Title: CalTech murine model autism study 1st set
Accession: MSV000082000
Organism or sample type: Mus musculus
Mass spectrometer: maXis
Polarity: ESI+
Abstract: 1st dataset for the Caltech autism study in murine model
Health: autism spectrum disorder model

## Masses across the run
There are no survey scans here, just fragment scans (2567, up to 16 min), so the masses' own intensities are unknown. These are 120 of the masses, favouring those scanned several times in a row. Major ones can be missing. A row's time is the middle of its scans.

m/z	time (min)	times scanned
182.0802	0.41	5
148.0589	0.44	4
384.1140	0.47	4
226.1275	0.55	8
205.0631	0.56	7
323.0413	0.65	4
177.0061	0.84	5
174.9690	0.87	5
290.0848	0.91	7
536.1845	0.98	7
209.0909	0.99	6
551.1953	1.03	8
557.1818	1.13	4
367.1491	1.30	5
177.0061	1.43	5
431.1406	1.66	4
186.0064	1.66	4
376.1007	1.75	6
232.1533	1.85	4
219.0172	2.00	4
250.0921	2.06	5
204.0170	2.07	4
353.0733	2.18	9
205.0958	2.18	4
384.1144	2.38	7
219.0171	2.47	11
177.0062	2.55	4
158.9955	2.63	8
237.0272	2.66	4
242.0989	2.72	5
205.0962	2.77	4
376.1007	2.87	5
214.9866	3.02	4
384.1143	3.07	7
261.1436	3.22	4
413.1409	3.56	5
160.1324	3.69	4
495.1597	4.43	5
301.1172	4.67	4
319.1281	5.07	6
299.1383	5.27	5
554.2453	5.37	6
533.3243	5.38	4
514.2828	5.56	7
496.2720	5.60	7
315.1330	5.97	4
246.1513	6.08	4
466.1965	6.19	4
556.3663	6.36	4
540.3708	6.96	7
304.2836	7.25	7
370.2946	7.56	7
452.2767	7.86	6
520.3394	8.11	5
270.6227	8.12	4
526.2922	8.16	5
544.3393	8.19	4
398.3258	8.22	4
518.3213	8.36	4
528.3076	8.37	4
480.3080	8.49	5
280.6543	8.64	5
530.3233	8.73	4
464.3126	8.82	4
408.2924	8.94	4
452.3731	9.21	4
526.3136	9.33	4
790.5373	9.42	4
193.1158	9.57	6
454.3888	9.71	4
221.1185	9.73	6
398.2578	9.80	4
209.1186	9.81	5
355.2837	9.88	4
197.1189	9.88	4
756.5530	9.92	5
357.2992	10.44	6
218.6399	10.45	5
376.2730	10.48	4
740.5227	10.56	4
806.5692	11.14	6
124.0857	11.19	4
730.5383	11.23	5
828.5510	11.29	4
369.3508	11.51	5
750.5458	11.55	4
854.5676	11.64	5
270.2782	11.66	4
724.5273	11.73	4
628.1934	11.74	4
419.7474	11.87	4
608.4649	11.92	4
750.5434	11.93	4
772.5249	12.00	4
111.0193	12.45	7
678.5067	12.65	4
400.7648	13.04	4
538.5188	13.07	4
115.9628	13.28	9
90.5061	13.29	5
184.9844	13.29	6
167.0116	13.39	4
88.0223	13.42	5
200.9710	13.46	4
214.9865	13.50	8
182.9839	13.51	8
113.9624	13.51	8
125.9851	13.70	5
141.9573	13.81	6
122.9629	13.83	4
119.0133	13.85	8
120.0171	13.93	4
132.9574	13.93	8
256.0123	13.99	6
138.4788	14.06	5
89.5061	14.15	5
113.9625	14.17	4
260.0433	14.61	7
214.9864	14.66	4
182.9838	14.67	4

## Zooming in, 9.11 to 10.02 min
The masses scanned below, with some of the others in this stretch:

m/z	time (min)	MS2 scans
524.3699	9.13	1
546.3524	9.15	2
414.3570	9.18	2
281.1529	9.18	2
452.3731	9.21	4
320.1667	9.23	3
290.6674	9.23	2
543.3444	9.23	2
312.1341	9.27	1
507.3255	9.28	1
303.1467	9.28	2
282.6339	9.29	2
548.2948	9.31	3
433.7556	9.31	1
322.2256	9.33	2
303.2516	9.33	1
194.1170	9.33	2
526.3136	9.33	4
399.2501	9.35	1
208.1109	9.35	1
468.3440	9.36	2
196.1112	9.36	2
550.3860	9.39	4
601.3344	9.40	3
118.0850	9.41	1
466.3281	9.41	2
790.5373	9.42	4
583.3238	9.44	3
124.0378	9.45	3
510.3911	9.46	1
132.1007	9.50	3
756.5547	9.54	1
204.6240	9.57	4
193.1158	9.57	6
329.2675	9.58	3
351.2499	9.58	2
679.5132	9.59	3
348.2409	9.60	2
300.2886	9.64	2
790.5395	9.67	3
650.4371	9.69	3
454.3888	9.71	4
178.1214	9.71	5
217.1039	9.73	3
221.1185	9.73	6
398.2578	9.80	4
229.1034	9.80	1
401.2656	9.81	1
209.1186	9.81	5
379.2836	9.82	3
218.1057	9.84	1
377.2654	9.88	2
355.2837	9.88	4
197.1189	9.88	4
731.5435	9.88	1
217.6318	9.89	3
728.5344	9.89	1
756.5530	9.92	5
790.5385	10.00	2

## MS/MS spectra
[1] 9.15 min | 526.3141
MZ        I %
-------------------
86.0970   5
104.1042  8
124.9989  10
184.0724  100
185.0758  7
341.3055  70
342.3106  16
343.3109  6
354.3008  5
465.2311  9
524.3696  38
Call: Best ion formula, uncertain: C24H49NO9P+. A better scan would help confirm this.

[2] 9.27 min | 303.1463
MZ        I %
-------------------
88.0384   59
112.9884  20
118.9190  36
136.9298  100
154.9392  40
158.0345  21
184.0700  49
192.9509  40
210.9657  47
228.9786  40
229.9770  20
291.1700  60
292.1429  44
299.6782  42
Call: Small ions: 88.0384 C3H6NO2+.

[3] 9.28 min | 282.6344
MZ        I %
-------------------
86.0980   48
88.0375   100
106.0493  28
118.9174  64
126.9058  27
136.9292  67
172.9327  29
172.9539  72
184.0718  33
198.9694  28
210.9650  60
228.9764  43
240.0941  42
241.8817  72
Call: Not annotated.

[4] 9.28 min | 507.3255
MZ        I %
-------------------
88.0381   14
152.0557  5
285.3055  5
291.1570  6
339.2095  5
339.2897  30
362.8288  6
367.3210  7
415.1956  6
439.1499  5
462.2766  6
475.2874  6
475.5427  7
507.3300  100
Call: Small ions: 88.0381 C3H6NO2+.

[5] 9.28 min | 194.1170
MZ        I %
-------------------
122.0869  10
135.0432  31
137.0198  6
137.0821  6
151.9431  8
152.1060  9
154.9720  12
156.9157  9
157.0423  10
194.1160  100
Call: Likely formula C11H15NO2 ([M+H]+, ion C11H16NO2+).

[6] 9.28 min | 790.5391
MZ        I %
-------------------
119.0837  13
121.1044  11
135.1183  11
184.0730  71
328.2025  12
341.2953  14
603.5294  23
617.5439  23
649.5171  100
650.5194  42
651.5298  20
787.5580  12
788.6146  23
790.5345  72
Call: Best ion formula, uncertain: C45H77NO8P+.
Peak assignments:
m/z 119.0837 C9H11+
m/z 184.0730 C5H15NO4P+
m/z 603.5294 C39H71O4+
m/z 617.5439 C40H73O4+
m/z 649.5171 C43H69O4+
m/z 651.5298 C43H71O4+
m/z 790.5345 C45H77NO8P+ (precursor)

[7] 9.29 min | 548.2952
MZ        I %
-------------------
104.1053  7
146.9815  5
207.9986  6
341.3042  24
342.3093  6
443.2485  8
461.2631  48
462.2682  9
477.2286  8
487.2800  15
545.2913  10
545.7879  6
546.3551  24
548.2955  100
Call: Likely the lipid LPS 18:0 (C24H48NO9P, [M+Na]+).
Peak assignments:
m/z 104.1053 C5H14NO+
m/z 146.9815 C2H5NaO4P+
m/z 341.3042 C21H41O3+
m/z 548.2955 C24H48NNaO9P+ (precursor)

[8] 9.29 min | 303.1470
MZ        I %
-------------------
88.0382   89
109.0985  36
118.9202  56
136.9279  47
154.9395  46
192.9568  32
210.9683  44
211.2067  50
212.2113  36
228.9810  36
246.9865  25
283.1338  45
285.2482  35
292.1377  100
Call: Small ions: 88.0382 C3H6NO2+.

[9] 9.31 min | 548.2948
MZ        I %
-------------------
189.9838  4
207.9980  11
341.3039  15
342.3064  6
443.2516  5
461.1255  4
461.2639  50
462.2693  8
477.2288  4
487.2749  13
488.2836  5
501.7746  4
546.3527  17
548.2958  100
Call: Tentatively the lipid LPS 18:0 (C24H48NO9P, [M+Na]+).
Peak assignments:
m/z 341.3039 C21H41O3+
m/z 487.2749 C23H45NaO7P+ (CH3NO2 lost)
m/z 548.2958 C24H48NNaO9P+ (precursor)

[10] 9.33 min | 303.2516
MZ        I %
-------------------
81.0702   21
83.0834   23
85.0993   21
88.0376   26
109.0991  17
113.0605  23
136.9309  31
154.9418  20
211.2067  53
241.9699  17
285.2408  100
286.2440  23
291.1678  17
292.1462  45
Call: Tentatively the lipid MG 14:0 (C17H34O4, [M+H]+). Much of the strong signal is not assigned to this ion.

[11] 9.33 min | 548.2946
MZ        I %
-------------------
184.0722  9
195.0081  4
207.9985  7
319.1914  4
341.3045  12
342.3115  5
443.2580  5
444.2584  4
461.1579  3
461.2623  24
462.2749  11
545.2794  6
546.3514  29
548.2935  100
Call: Best ion formula, uncertain: C24H48NNaO9P+. Likely class: Glycerophospholipids.
Peak assignments:
m/z 195.0081 C8H6NO3P+•
m/z 341.3045 C21H41O3+
m/z 342.3115 C22H41NNa+
m/z 548.2935 C24H48NNaO9P+ (precursor)

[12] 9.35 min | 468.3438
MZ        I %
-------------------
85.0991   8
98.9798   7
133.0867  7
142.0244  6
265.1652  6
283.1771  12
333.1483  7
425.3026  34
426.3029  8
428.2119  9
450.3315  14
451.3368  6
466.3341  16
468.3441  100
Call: Best ion formula, uncertain: C23H51NO6P+.

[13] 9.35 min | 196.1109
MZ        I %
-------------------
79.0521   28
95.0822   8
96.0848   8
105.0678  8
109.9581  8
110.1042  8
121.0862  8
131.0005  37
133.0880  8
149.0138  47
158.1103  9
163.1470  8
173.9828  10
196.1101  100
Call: Not annotated.

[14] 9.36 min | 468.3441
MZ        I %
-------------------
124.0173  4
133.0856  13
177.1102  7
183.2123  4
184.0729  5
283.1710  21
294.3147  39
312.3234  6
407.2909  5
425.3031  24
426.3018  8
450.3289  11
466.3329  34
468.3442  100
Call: Small ions: 133.0856 C6H13O3+.

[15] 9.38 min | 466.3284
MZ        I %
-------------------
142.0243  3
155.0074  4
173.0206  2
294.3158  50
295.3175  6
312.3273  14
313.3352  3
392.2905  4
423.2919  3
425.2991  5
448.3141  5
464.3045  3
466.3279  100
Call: The ion is C23H49NO6P+. A better scan would help confirm this.

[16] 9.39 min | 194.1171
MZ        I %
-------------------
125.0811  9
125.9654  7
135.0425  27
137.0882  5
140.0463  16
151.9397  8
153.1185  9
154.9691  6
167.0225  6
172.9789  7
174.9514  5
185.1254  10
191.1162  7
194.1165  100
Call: Best ion formula, uncertain: C11H16NO2+.

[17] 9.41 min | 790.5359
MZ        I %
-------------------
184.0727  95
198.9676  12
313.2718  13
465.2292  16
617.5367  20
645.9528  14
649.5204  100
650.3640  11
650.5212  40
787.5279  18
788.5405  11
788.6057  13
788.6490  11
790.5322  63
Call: The ion is C45H77NO8P+.

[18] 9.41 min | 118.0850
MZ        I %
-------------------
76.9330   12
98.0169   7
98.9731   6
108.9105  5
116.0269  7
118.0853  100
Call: Best ion formula, uncertain: C5H12NO2+. A better scan would help confirm this.

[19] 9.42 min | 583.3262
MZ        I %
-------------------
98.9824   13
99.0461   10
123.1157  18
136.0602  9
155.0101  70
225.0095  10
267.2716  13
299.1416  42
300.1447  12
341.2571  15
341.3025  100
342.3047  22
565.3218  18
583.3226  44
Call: Tentatively the lipid LPI 18:0 (C27H53O12P, [M+H-H2O]+). A better scan would help confirm this.
Peak assignments:
m/z 98.9824 H4O4P+
m/z 123.1157 C9H15+
m/z 155.0101 C3H8O5P+
m/z 299.1416 C22H19O+
m/z 341.3025 C21H41O3+
m/z 583.3226 C27H52O11P+ (precursor)

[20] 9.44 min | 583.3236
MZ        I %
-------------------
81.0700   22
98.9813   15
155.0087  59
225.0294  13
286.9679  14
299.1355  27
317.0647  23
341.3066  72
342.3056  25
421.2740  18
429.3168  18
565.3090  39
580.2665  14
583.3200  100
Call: Best ion formula, uncertain: C27H52O11P+. A better scan would help confirm this.

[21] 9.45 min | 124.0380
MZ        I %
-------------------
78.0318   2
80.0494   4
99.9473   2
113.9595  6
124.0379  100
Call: Best ion formula, uncertain: C6H6NO2+. A better scan would help confirm this.

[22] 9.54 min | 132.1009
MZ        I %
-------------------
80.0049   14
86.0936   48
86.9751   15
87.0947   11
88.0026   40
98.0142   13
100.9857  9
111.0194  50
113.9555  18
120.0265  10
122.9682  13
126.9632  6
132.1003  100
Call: The ion is C6H14NO2+. A better scan would help confirm this. Much of the strong signal is not assigned to this ion.

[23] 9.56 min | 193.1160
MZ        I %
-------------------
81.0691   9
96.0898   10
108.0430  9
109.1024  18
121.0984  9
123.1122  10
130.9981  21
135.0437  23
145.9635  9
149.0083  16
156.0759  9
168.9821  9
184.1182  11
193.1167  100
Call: Unknown.

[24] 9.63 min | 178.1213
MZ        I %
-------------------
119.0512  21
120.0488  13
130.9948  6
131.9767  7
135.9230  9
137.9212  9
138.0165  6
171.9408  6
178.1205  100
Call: Best ion formula, uncertain: C11H16NO+. A better scan would help confirm this.

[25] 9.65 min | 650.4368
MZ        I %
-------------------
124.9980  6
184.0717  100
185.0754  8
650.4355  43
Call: The ion is C33H65NO9P+.
Peak assignments:
m/z 124.9980 C2H6O4P+
m/z 184.0717 C5H15NO4P+
m/z 650.4355 C33H65NO9P+ (precursor)

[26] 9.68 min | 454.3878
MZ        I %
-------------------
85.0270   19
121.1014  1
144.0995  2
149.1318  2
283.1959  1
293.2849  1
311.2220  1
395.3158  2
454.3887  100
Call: Fragments are those of a acylcarnitine. Mass fits CAR 20:1, C27H51NO4, as [M+H]+.
Peak assignments:
m/z 85.0270 C4H5O2+
m/z 121.1014 C9H13+
m/z 149.1318 C11H17+
m/z 311.2220 C18H31O4+
m/z 395.3158 C24H43O4+ (C3H9N lost)
m/z 454.3887 C27H52NO4+ (precursor)

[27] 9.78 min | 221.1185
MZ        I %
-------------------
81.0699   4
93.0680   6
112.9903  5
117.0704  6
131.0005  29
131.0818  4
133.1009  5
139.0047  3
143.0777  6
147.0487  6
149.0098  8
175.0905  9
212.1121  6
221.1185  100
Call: Small ions: 133.1009 C10H13+, 81.0699 C6H9+.

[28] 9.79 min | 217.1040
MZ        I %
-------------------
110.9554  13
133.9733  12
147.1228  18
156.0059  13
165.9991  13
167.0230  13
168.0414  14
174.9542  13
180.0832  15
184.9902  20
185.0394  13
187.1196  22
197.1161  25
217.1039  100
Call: No confident match or formula.

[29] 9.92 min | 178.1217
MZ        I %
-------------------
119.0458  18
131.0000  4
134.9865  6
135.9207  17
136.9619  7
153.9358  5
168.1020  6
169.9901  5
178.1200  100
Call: The ion is C11H16NO+. A better scan would help confirm this.

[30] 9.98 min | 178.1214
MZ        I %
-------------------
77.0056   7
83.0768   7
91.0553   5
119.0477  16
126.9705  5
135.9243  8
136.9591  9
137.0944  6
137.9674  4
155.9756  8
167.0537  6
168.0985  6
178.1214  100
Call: Best ion formula, uncertain: C11H16NO+.

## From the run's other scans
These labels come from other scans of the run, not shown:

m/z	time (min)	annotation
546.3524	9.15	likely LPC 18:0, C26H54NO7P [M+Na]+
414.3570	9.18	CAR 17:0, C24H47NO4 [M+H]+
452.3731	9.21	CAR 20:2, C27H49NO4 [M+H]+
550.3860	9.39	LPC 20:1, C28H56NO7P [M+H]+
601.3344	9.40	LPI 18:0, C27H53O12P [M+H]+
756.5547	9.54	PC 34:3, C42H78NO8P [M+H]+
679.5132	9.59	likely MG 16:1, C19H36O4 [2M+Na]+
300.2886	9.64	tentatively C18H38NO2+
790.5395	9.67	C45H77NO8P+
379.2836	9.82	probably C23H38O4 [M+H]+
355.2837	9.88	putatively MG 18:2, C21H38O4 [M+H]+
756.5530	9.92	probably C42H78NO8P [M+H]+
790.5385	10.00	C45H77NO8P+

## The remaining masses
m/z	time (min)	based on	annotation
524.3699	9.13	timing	probably [M+H]+ of the molecule that gives 546.3524 (likely LPC 18:0)
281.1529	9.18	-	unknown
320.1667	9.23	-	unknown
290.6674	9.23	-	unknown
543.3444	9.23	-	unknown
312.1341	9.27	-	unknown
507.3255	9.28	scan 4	unknown
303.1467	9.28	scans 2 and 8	unknown
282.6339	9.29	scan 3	unknown
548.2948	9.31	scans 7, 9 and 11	likely LPS 18:0, C24H48NO9P [M+Na]+
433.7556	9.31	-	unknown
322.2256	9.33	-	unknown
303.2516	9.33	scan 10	tentatively MG 14:0, C17H34O4 [M+H]+ (the spectrum may be mixed)
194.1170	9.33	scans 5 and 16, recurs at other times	probably C11H15NO2 [M+H]+ (perhaps background, or a peak's tail)
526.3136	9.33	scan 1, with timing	probably [M+H]+ of the molecule that gives 548.2948 (likely LPS 18:0)
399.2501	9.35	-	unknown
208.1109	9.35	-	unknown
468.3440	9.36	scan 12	tentatively C23H51NO6P+
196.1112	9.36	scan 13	unknown
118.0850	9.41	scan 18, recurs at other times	tentatively C5H12NO2+ (perhaps background, or a peak's tail)
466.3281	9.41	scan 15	probably C23H49NO6P+
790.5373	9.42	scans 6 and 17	tentatively C45H77NO8P+
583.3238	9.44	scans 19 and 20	tentatively LPI 18:0, C27H53O12P [M+H-H2O]+
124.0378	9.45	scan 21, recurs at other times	tentatively C6H6NO2+ (perhaps background, or a peak's tail)
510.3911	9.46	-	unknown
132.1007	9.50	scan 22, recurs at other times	probably C6H14NO2+ (the spectrum may be mixed) (perhaps background, or a peak's tail)
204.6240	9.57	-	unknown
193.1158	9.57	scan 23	unknown
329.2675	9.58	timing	probably [M+H]+ of the molecule that gives 679.5132 (likely MG 16:1)
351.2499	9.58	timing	probably [M+Na]+ of the molecule that gives 679.5132 (likely MG 16:1)
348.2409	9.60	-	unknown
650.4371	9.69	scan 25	C33H65NO9P+
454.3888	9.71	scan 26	CAR 20:1, C27H51NO4 [M+H]+
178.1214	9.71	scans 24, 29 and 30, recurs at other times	tentatively C11H16NO+ (perhaps background, or a peak's tail)
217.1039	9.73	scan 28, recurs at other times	unknown (perhaps background, or a peak's tail)
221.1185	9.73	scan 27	unknown
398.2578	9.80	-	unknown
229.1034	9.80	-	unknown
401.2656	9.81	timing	probably [M+Na]+ of the molecule that gives 379.2836 (C23H38O4)
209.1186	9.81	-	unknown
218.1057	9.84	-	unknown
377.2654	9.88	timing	probably [M+Na]+ of the molecule that gives 355.2837 (putatively MG 18:2)
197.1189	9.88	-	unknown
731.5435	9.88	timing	probably [2M+Na]+ of the molecule that gives 355.2837 (putatively MG 18:2)
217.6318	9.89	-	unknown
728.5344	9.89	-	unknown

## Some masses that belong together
- At 9.15 min, 2 masses probably come from one molecule, likely LPC 18:0 (C26H54NO7P): 546.3524 [M+Na]+ and 524.3699 [M+H]+.
- At 9.31 min, 2 masses probably come from one molecule, likely LPS 18:0 (C24H48NO9P): 548.2948 [M+Na]+ and 526.3136 [M+H]+.
- At 9.59 min, 3 masses probably come from one molecule, likely MG 16:1 (C19H36O4): 679.5132 [2M+Na]+, 329.2675 [M+H]+ and 351.2499 [M+Na]+.
- At 9.82 min, 2 masses probably come from one molecule, C23H38O4: 379.2836 [M+H]+ and 401.2656 [M+Na]+.
- At 9.88 min, 3 masses probably come from one molecule, putatively MG 18:2 (C21H38O4): 355.2837 [M+H]+, 377.2654 [M+Na]+ and 731.5435 [2M+Na]+.